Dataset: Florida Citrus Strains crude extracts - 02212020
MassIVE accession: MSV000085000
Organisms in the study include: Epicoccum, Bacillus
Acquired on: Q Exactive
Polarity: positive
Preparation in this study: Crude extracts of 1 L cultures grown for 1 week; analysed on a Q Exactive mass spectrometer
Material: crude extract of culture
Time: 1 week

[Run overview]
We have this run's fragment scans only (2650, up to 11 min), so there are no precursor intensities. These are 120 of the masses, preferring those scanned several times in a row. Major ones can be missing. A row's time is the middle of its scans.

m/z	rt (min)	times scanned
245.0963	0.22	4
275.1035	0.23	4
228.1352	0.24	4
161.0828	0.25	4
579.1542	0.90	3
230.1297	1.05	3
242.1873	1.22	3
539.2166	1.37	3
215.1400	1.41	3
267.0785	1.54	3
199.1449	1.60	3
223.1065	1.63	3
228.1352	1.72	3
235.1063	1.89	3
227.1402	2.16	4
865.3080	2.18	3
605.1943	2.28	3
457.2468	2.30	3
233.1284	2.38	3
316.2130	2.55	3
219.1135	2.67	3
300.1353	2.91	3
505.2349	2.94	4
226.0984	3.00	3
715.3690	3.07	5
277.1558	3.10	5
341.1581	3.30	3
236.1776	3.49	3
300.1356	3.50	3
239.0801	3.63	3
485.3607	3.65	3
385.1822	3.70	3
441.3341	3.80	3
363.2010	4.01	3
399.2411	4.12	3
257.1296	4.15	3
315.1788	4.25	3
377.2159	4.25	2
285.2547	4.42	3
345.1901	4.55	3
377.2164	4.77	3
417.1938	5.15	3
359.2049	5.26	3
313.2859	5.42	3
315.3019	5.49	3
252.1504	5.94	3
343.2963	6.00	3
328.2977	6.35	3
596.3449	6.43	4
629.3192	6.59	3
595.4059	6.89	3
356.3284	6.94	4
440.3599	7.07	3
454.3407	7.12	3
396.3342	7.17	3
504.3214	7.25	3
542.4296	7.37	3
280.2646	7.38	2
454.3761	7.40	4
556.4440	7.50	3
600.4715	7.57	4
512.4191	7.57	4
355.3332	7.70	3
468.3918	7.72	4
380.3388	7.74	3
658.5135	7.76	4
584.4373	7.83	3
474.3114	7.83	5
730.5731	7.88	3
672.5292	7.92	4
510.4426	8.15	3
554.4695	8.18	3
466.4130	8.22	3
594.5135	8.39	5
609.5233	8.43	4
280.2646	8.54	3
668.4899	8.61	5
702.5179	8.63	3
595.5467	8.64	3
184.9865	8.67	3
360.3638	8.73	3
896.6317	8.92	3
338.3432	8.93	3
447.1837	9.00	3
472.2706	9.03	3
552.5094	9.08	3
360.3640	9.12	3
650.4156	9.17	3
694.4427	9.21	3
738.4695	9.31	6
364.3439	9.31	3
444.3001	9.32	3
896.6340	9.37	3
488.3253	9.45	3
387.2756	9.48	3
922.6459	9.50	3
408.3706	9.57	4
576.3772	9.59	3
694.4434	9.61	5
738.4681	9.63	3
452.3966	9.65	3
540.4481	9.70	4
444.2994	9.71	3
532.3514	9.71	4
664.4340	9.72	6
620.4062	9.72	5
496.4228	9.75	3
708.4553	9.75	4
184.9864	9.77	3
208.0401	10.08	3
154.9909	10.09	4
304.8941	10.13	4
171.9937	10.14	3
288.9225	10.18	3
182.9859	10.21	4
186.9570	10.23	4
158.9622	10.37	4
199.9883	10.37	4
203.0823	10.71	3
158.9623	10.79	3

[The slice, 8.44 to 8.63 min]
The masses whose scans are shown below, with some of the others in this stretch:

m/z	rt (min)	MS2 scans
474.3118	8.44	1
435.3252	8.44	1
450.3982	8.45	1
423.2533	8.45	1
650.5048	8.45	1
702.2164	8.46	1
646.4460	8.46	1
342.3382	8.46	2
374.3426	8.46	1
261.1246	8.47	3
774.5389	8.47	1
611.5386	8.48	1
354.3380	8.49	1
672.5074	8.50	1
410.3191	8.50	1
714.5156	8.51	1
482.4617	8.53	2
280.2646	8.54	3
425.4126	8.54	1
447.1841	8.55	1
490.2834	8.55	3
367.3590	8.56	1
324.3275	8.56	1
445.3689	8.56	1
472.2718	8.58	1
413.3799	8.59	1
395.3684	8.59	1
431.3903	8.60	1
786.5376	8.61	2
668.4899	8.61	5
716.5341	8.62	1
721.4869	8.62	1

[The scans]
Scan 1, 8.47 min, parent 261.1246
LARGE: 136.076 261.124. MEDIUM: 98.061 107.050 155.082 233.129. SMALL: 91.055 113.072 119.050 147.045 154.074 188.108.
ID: Putatively cyclo(tyrosyl-prolyl) (C14H16N2O3, [M+H]+): C1(=O)NC(Cc2ccc(O)cc2)C(=O)N2CCCC12.
Assigned peaks:
- m/z 98.061 C5H8NO+ loss of C9H9NO2
- m/z 107.050 C7H7O+ hydroxybenzyl
- m/z 113.072 C5H9N2O+ loss of C9H8O2
- m/z 119.050 C8H7O+ loss of C6H10N2O2
- m/z 136.076 C8H10NO+ tyrosine immonium
- m/z 147.045 C9H7O2+ loss of C5H10N2O
- m/z 155.082 C7H11N2O2+ loss of C7H6O
- m/z 188.108 C12H14NO+ loss of C2H3NO2
- m/z 233.129 C13H17N2O2+ loss of CO
- m/z 261.124 precursor

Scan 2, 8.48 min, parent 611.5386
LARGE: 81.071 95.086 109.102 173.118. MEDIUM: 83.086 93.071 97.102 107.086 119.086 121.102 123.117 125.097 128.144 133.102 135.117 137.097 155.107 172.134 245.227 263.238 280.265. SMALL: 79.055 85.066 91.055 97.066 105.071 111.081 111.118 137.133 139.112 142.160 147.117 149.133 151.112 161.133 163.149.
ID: Tentative composition C36H71N2O5+. This ion alone may not settle the call. (p = 0.76).
Assigned peaks:
- m/z 79.055 C6H7+
- m/z 81.071 C6H9+
- m/z 83.086 C6H11+
- m/z 85.066 C5H9O+
- m/z 91.055 C7H7+
- m/z 93.071 C7H9+
- m/z 95.086 C7H11+
- m/z 97.066 C6H9O+
- m/z 97.102 C7H13+
- m/z 105.071 C8H9+
- m/z 107.086 C8H11+
- m/z 109.102 C8H13+
- m/z 111.081 C7H11O+
- m/z 111.118 C8H15+
- m/z 119.086 C9H11+
- m/z 121.102 C9H13+
- m/z 123.117 C9H15+
- m/z 125.097 C8H13O+
- m/z 128.144 C8H18N+
- m/z 133.102 C10H13+
- m/z 135.117 C10H15+
- m/z 137.097 C9H13O+
- m/z 137.133 C10H17+
- m/z 139.112 C9H15O+
- m/z 142.160 C9H20N+
- m/z 147.117 C11H15+
- m/z 149.133 C11H17+
- m/z 151.112 C10H15O+
- m/z 155.107 C9H15O2+
- m/z 161.133 C12H17+
- m/z 163.149 C12H19+
- m/z 172.134 C9H18NO2+
- m/z 173.118 C9H17O3+
- m/z 245.227 C18H29+
- m/z 263.238 C18H31O+
- m/z 280.265 C18H34NO+

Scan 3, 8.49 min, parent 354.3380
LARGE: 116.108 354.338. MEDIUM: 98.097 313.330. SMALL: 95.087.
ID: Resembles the [M+H]+ spectrum of Palmitoylethanolamide (CCCCCCCCCCCCCCCC(=O)NCCO, m/z 300.2897); the precursor differs by +C4H6. Ion C22H44NO2+, neutral C22H43NO2. The link is tentative.
Assigned peaks:
- m/z 95.087 C7H11+
- m/z 98.097 C6H12N+
- m/z 116.108 C6H14NO+
- m/z 354.338 precursor

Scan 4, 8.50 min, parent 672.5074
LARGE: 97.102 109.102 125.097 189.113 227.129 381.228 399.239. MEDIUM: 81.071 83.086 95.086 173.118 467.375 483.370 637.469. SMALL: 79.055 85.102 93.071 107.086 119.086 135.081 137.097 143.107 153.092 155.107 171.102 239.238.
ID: Tentative composition C37H70NO9+.
Assigned peaks:
- m/z 81.071 C6H9+
- m/z 83.086 C6H11+
- m/z 85.102 C6H13+
- m/z 95.086 C7H11+
- m/z 97.102 C7H13+
- m/z 107.086 C8H11+
- m/z 109.102 C8H13+
- m/z 125.097 C8H13O+
- m/z 135.081 C9H11O+
- m/z 153.092 C9H13O2+
- m/z 155.107 C9H15O2+
- m/z 171.102 C9H15O3+
- m/z 173.118 C9H17O3+
- m/z 189.113 C9H17O4+
- m/z 227.129 C12H19O4+
- m/z 399.239 C21H35O7+
- m/z 467.375 C28H51O5+
- m/z 483.370 C28H51O6+ loss of C9H19NO3
- m/z 637.469 C37H65O8+ loss of H2O + NH3

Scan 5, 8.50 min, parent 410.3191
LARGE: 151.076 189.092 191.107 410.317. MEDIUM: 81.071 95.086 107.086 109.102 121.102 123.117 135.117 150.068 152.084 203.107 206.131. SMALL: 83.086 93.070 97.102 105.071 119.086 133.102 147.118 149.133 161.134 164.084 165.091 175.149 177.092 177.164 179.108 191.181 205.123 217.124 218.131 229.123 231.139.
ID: Formula only (level 4): ion C28H42O2+; adduct uncertain.
Assigned peaks:
- m/z 81.071 C6H9+
- m/z 83.086 C6H11+
- m/z 93.070 C7H9+
- m/z 95.086 C7H11+
- m/z 97.102 C7H13+
- m/z 105.071 C8H9+
- m/z 107.086 C8H11+
- m/z 109.102 C8H13+
- m/z 119.086 C9H11+
- m/z 121.102 C9H13+
- m/z 123.117 C9H15+
- m/z 133.102 C10H13+
- m/z 135.117 C10H15+
- m/z 147.118 C11H15+
- m/z 149.133 C11H17+
- m/z 150.068 C9H10O2+•
- m/z 151.076 C9H11O2+
- m/z 152.084 C9H12O2+•
- m/z 161.134 C12H17+
- m/z 165.091 C10H13O2+
- m/z 175.149 C13H19+
- m/z 177.092 C11H13O2+
- m/z 177.164 C13H21+
- m/z 179.108 C11H15O2+
- m/z 189.092 C12H13O2+
- m/z 191.107 C12H15O2+
- m/z 191.181 C14H23+
- m/z 203.107 C13H15O2+
- m/z 205.123 C13H17O2+
- m/z 206.131 C13H18O2+•
- m/z 217.124 C14H17O2+ loss of C14H25
- m/z 229.123 C15H17O2+ loss of C13H25
- m/z 231.139 C15H19O2+ loss of C13H23
- m/z 410.317 precursor

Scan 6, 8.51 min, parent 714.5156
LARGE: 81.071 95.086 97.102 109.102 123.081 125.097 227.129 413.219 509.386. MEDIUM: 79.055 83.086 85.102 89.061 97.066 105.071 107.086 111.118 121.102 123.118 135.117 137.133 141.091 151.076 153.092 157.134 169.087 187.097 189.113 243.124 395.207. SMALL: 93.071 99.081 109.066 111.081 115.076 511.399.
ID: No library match. Candidate ion formulas, none certain: C39H72NO10+, score 0.27. Low-mass fragments fit 157.134 C8H17N2O+, 141.091 C8H13O2+, 137.133 C10H17+, 135.117 C10H15+, 125.097 C8H13O+, 123.118 C9H15+, 123.081 C8H11O+, 121.102 C9H13+, 115.076 C6H11O2+, 111.118 C8H15+, 111.081 C7H11O+, 109.102 C8H13+, 109.066 C7H9O+, 107.086 C8H11+, 105.071 C8H9+, 99.081 C6H11O+, 97.102 C7H13+, 97.066 C6H9O+, 95.086 C7H11+, 93.071 C7H9+, 89.061 C4H9O2+, 85.102 C6H13+, 83.086 C6H11+, 81.071 C6H9+, 79.055 C6H7+.

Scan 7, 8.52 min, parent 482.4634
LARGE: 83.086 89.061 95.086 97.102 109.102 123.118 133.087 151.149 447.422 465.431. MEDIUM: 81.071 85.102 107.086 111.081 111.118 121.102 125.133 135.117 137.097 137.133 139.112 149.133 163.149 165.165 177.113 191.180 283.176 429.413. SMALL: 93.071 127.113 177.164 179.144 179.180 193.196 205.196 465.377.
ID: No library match. No formula scored well. Low-mass fragments fit 165.165 C12H21+, 163.149 C12H19+, 151.149 C11H19+, 149.133 C11H17+, 139.112 C9H15O+, 137.133 C10H17+, 137.097 C9H13O+, 135.117 C10H15+, 133.087 C6H13O3+, 127.113 C8H15O+, 125.133 C9H17+, 123.118 C9H15+, 121.102 C9H13+, 111.118 C8H15+, 111.081 C7H11O+, 109.102 C8H13+, 107.086 C8H11+, 97.102 C7H13+, 95.086 C7H11+, 93.071 C7H9+, 89.061 C4H9O2+, 85.102 C6H13+, 83.086 C6H11+, 81.071 C6H9+.

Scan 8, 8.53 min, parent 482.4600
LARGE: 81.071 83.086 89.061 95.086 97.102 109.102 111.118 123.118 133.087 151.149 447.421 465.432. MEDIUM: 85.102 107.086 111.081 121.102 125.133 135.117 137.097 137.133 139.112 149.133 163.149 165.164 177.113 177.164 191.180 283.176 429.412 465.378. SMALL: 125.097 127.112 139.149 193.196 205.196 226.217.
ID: Likely formula C30H56O3 ([M+NH4]+, ion C30H60NO3+). (p = 0.96).
Assigned peaks:
- m/z 81.071 C6H9+
- m/z 83.086 C6H11+
- m/z 85.102 C6H13+
- m/z 95.086 C7H11+
- m/z 97.102 C7H13+
- m/z 107.086 C8H11+
- m/z 109.102 C8H13+
- m/z 111.081 C7H11O+
- m/z 111.118 C8H15+
- m/z 121.102 C9H13+
- m/z 123.118 C9H15+
- m/z 125.097 C8H13O+
- m/z 125.133 C9H17+
- m/z 127.112 C8H15O+
- m/z 135.117 C10H15+
- m/z 137.097 C9H13O+
- m/z 137.133 C10H17+
- m/z 139.112 C9H15O+
- m/z 139.149 C10H19+
- m/z 149.133 C11H17+
- m/z 151.149 C11H19+
- m/z 163.149 C12H19+
- m/z 165.164 C12H21+
- m/z 177.164 C13H21+
- m/z 191.180 C14H23+
- m/z 193.196 C14H25+
- m/z 205.196 C15H25+
- m/z 226.217 C14H28NO+
- m/z 429.412 C30H53O+ loss of 2 H2O + NH3
- m/z 447.421 C30H55O2+ loss of H2O + NH3
- m/z 465.432 C30H57O3+ loss of NH3

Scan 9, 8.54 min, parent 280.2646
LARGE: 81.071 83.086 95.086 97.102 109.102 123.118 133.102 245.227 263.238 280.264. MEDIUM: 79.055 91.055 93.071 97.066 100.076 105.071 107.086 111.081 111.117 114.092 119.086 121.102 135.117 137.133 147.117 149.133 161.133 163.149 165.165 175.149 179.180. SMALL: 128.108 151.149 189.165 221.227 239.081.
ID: Ion formula C18H34NO+; adduct and structure open. (p = 0.99). Likely class: Fatty Acyls.
Assigned peaks:
- m/z 79.055 C6H7+
- m/z 81.071 C6H9+ loss of C12H25NO
- m/z 83.086 C6H11+ loss of C12H23NO
- m/z 91.055 C7H7+
- m/z 93.071 C7H9+ loss of C11H25NO
- m/z 95.086 C7H11+ loss of C11H23NO
- m/z 97.066 C6H9O+ loss of C12H25N
- m/z 97.102 C7H13+ loss of C11H21NO
- m/z 100.076 C5H10NO+ loss of C13H24
- m/z 105.071 C8H9+
- m/z 107.086 C8H11+ loss of C10H23NO
- m/z 109.102 C8H13+ loss of C10H21NO
- m/z 111.081 C7H11O+ loss of C11H23N
- m/z 111.117 C8H15+ loss of C10H19NO
- m/z 114.092 C6H12NO+ loss of C12H22
- m/z 119.086 C9H11+
- m/z 121.102 C9H13+ loss of C9H21NO
- m/z 123.118 C9H15+ loss of C9H19NO
- m/z 128.108 C7H14NO+ loss of C11H20
- m/z 133.102 C10H13+
- m/z 135.117 C10H15+ loss of C8H19NO
- m/z 137.133 C10H17+ loss of C8H17NO
- m/z 147.117 C11H15+
- m/z 149.133 C11H17+ loss of C7H17NO
- m/z 151.149 C11H19+ loss of C7H15NO
- m/z 163.149 C12H19+ loss of C6H15NO
- m/z 165.165 C12H21+ loss of C6H13NO
- m/z 179.180 C13H23+ loss of C5H11NO
- m/z 221.227 C16H29+ loss of C2H5NO
- m/z 245.227 C18H29+ loss of H2O + NH3
- m/z 263.238 C18H31O+ loss of NH3
- m/z 280.264 precursor

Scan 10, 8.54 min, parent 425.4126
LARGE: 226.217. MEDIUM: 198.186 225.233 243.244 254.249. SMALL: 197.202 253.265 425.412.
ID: Likely formula C26H52N2O2 ([M+H]+, ion C26H53N2O2+). (p = 0.98).
Ranked candidates for C26H52N2O2 [M+H]+:
- N-[2-(dodecanoylamino)ethyl]dodecanamide, CCCCCCCCCCCC(=O)NCCNC(=O)CCCCCCCCCCC: 0.48
- 14-(dodecanoylamino)tetradecanamide, CCCCCCCCCCCC(=O)NCCCCCCCCCCCCCC(N)=O: 0.03
- not listed: 0.49
Assigned peaks:
- m/z 198.186 C12H24NO+
- m/z 225.233 C14H29N2+
- m/z 226.217 C14H28NO+ loss of C12H25NO
- m/z 243.244 C14H31N2O+ loss of C12H22O
- m/z 254.249 C16H32NO+ loss of C10H21NO
- m/z 425.412 precursor

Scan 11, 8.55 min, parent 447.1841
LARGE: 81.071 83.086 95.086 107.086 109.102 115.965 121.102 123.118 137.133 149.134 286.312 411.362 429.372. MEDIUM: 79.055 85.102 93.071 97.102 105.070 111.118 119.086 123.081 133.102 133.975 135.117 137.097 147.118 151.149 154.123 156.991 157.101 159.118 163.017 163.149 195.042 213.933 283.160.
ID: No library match. No formula scored well. Low-mass fragments fit 163.149 C12H19+, 159.118 C12H15+, 154.123 C9H16NO+, 151.149 C11H19+, 149.134 C11H17+, 147.118 C11H15+, 137.133 C10H17+, 137.097 C9H13O+, 135.117 C10H15+, 133.102 C10H13+, 123.118 C9H15+, 123.081 C8H11O+, 121.102 C9H13+, 119.086 C9H11+, 111.118 C8H15+, 109.102 C8H13+, 107.086 C8H11+, 105.070 C8H9+, 97.102 C7H13+, 95.086 C7H11+, 93.071 C7H9+, 85.102 C6H13+, 83.086 C6H11+, 81.071 C6H9+, 79.055 C6H7+.

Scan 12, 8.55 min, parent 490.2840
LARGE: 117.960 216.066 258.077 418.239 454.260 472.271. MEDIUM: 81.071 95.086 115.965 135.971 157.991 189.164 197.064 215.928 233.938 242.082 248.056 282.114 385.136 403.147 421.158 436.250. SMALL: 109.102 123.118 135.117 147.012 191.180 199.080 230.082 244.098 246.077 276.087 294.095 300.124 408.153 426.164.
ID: Likely formula C27H39NO7 ([M+H]+, ion C27H40NO7+). (p = 0.99).
Assigned peaks:
- m/z 81.071 C6H9+
- m/z 95.086 C7H11+
- m/z 109.102 C8H13+
- m/z 123.118 C9H15+
- m/z 135.117 C10H15+
- m/z 189.164 C14H21+
- m/z 191.180 C14H23+
- m/z 216.066 C12H10NO3+
- m/z 230.082 C13H12NO3+
- m/z 242.082 C14H12NO3+
- m/z 244.098 C14H14NO3+
- m/z 246.077 C13H12NO4+
- m/z 248.056 C12H10NO5+
- m/z 258.077 C14H12NO4+
- m/z 300.124 C17H18NO4+ loss of C10H22O3
- m/z 418.239 C27H32NO3+
- m/z 436.250 C27H34NO4+ loss of 3 H2O
- m/z 454.260 C27H36NO5+ loss of 2 H2O
- m/z 472.271 C27H38NO6+ loss of H2O

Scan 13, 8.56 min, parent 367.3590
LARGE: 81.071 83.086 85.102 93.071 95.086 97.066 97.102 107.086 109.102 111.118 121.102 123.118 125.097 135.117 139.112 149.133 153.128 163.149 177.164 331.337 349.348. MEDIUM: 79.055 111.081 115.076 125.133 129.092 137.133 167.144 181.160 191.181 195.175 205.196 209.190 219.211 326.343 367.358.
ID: Ion formula C24H47O2+; adduct and structure open. (p = 0.99). Likely class: Fatty Acyls.
Assigned peaks:
- m/z 79.055 C6H7+
- m/z 81.071 C6H9+
- m/z 83.086 C6H11+
- m/z 85.102 C6H13+
- m/z 93.071 C7H9+
- m/z 95.086 C7H11+
- m/z 97.066 C6H9O+
- m/z 97.102 C7H13+
- m/z 107.086 C8H11+
- m/z 109.102 C8H13+
- m/z 111.081 C7H11O+
- m/z 111.118 C8H15+
- m/z 115.076 C6H11O2+
- m/z 121.102 C9H13+
- m/z 123.118 C9H15+
- m/z 125.097 C8H13O+
- m/z 125.133 C9H17+
- m/z 129.092 C7H13O2+
- m/z 135.117 C10H15+
- m/z 137.133 C10H17+
- m/z 139.112 C9H15O+
- m/z 149.133 C11H17+
- m/z 153.128 C10H17O+
- m/z 163.149 C12H19+
- m/z 167.144 C11H19O+
- m/z 177.164 C13H21+
- m/z 181.160 C12H21O+ loss of C12H26O
- m/z 191.181 C14H23+
- m/z 195.175 C13H23O+ loss of C11H24O
- m/z 331.337 C24H43+ loss of 2 H2O
- m/z 349.348 C24H45O+ loss of H2O
- m/z 367.358 precursor

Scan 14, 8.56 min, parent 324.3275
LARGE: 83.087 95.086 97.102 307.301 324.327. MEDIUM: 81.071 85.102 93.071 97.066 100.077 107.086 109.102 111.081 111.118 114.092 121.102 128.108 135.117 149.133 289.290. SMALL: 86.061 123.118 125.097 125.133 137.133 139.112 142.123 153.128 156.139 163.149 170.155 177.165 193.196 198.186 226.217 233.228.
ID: Ion formula C21H42NO+; adduct and structure open. (p = 1.00).
Assigned peaks:
- m/z 81.071 C6H9+
- m/z 83.087 C6H11+
- m/z 85.102 C6H13+
- m/z 86.061 C4H8NO+
- m/z 93.071 C7H9+
- m/z 95.086 C7H11+
- m/z 97.066 C6H9O+
- m/z 97.102 C7H13+
- m/z 100.077 C5H10NO+
- m/z 107.086 C8H11+
- m/z 109.102 C8H13+
- m/z 111.081 C7H11O+
- m/z 111.118 C8H15+
- m/z 114.092 C6H12NO+
- m/z 121.102 C9H13+
- m/z 123.118 C9H15+
- m/z 125.097 C8H13O+ loss of C13H29N
- m/z 125.133 C9H17+ loss of C12H25NO
- m/z 128.108 C7H14NO+ loss of C14H28
- m/z 135.117 C10H15+
- m/z 137.133 C10H17+ loss of C11H25NO
- m/z 139.112 C9H15O+ loss of C12H27N
- m/z 142.123 C8H16NO+ loss of C13H26
- m/z 149.133 C11H17+
- m/z 153.128 C10H17O+ loss of C11H25N
- m/z 156.139 C9H18NO+ loss of C12H24
- m/z 163.149 C12H19+
- m/z 170.155 C10H20NO+ loss of C11H22
- m/z 177.165 C13H21+
- m/z 193.196 C14H25+ loss of C7H17NO
- m/z 198.186 C12H24NO+ loss of C9H18
- m/z 226.217 C14H28NO+ loss of C7H14
- m/z 289.290 C21H37+ loss of H2O + NH3
- m/z 307.301 C21H39O+ loss of NH3
- m/z 324.327 precursor

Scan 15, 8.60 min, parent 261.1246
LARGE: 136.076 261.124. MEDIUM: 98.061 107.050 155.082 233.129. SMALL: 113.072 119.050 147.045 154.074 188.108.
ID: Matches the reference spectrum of cyclo(tyrosyl-prolyl). Formula C14H16N2O3, ion [M+H]+, structure O=C1NC(Cc2ccc(O)cc2)C(=O)N2CCCC12.
Assigned peaks:
- m/z 98.061 C5H8NO+ loss of C9H9NO2
- m/z 107.050 C7H7O+ hydroxybenzyl
- m/z 113.072 C5H9N2O+ loss of C9H8O2
- m/z 119.050 C8H7O+ loss of C6H10N2O2
- m/z 136.076 C8H10NO+ tyrosine immonium
- m/z 147.045 C9H7O2+ loss of C5H10N2O
- m/z 155.082 C7H11N2O2+ loss of C7H6O
- m/z 188.108 C12H14NO+ loss of C2H3NO2
- m/z 233.129 C13H17N2O2+ loss of CO
- m/z 261.124 precursor

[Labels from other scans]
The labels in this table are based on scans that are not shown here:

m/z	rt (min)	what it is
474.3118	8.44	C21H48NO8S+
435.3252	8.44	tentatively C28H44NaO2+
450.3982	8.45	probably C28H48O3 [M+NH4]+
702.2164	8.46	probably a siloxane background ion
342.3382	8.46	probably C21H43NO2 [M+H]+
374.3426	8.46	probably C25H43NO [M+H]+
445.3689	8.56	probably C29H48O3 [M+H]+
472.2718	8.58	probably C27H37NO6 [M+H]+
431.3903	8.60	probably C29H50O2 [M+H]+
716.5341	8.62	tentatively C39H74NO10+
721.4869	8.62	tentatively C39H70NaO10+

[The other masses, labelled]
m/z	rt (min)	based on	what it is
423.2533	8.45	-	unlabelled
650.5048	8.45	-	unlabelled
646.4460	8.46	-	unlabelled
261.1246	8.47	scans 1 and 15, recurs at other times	putatively cyclo(tyrosyl-prolyl), C14H16N2O3 [M+H]+ (perhaps background, or a peak's tail)
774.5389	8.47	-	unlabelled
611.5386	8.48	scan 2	tentatively C36H71N2O5+
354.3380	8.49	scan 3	probably C22H43NO2 [M+H]+
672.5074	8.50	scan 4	tentatively C37H70NO9+
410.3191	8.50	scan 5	C28H42O2+
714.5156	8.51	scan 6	unlabelled
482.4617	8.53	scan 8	probably C30H56O3 [M+NH4]+
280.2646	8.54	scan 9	C18H34NO+
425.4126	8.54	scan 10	probably C26H52N2O2 [M+H]+
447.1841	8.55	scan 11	unlabelled
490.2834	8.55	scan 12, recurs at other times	probably C27H39NO7 [M+H]+ (perhaps background, or a peak's tail)
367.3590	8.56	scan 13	C24H47O2+
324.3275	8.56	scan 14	C21H42NO+
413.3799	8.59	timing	probably [M+H-H2O]+ of the molecule that gives 431.3903 (C29H50O2)
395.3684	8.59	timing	probably [M+H-2H2O]+ of the molecule that gives 431.3903 (C29H50O2)
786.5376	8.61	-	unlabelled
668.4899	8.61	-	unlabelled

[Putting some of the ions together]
- At 8.60 min, 3 masses probably come from one molecule, C29H50O2: 431.3903 [M+H]+, 413.3799 [M+H-H2O]+ and 395.3684 [M+H-2H2O]+.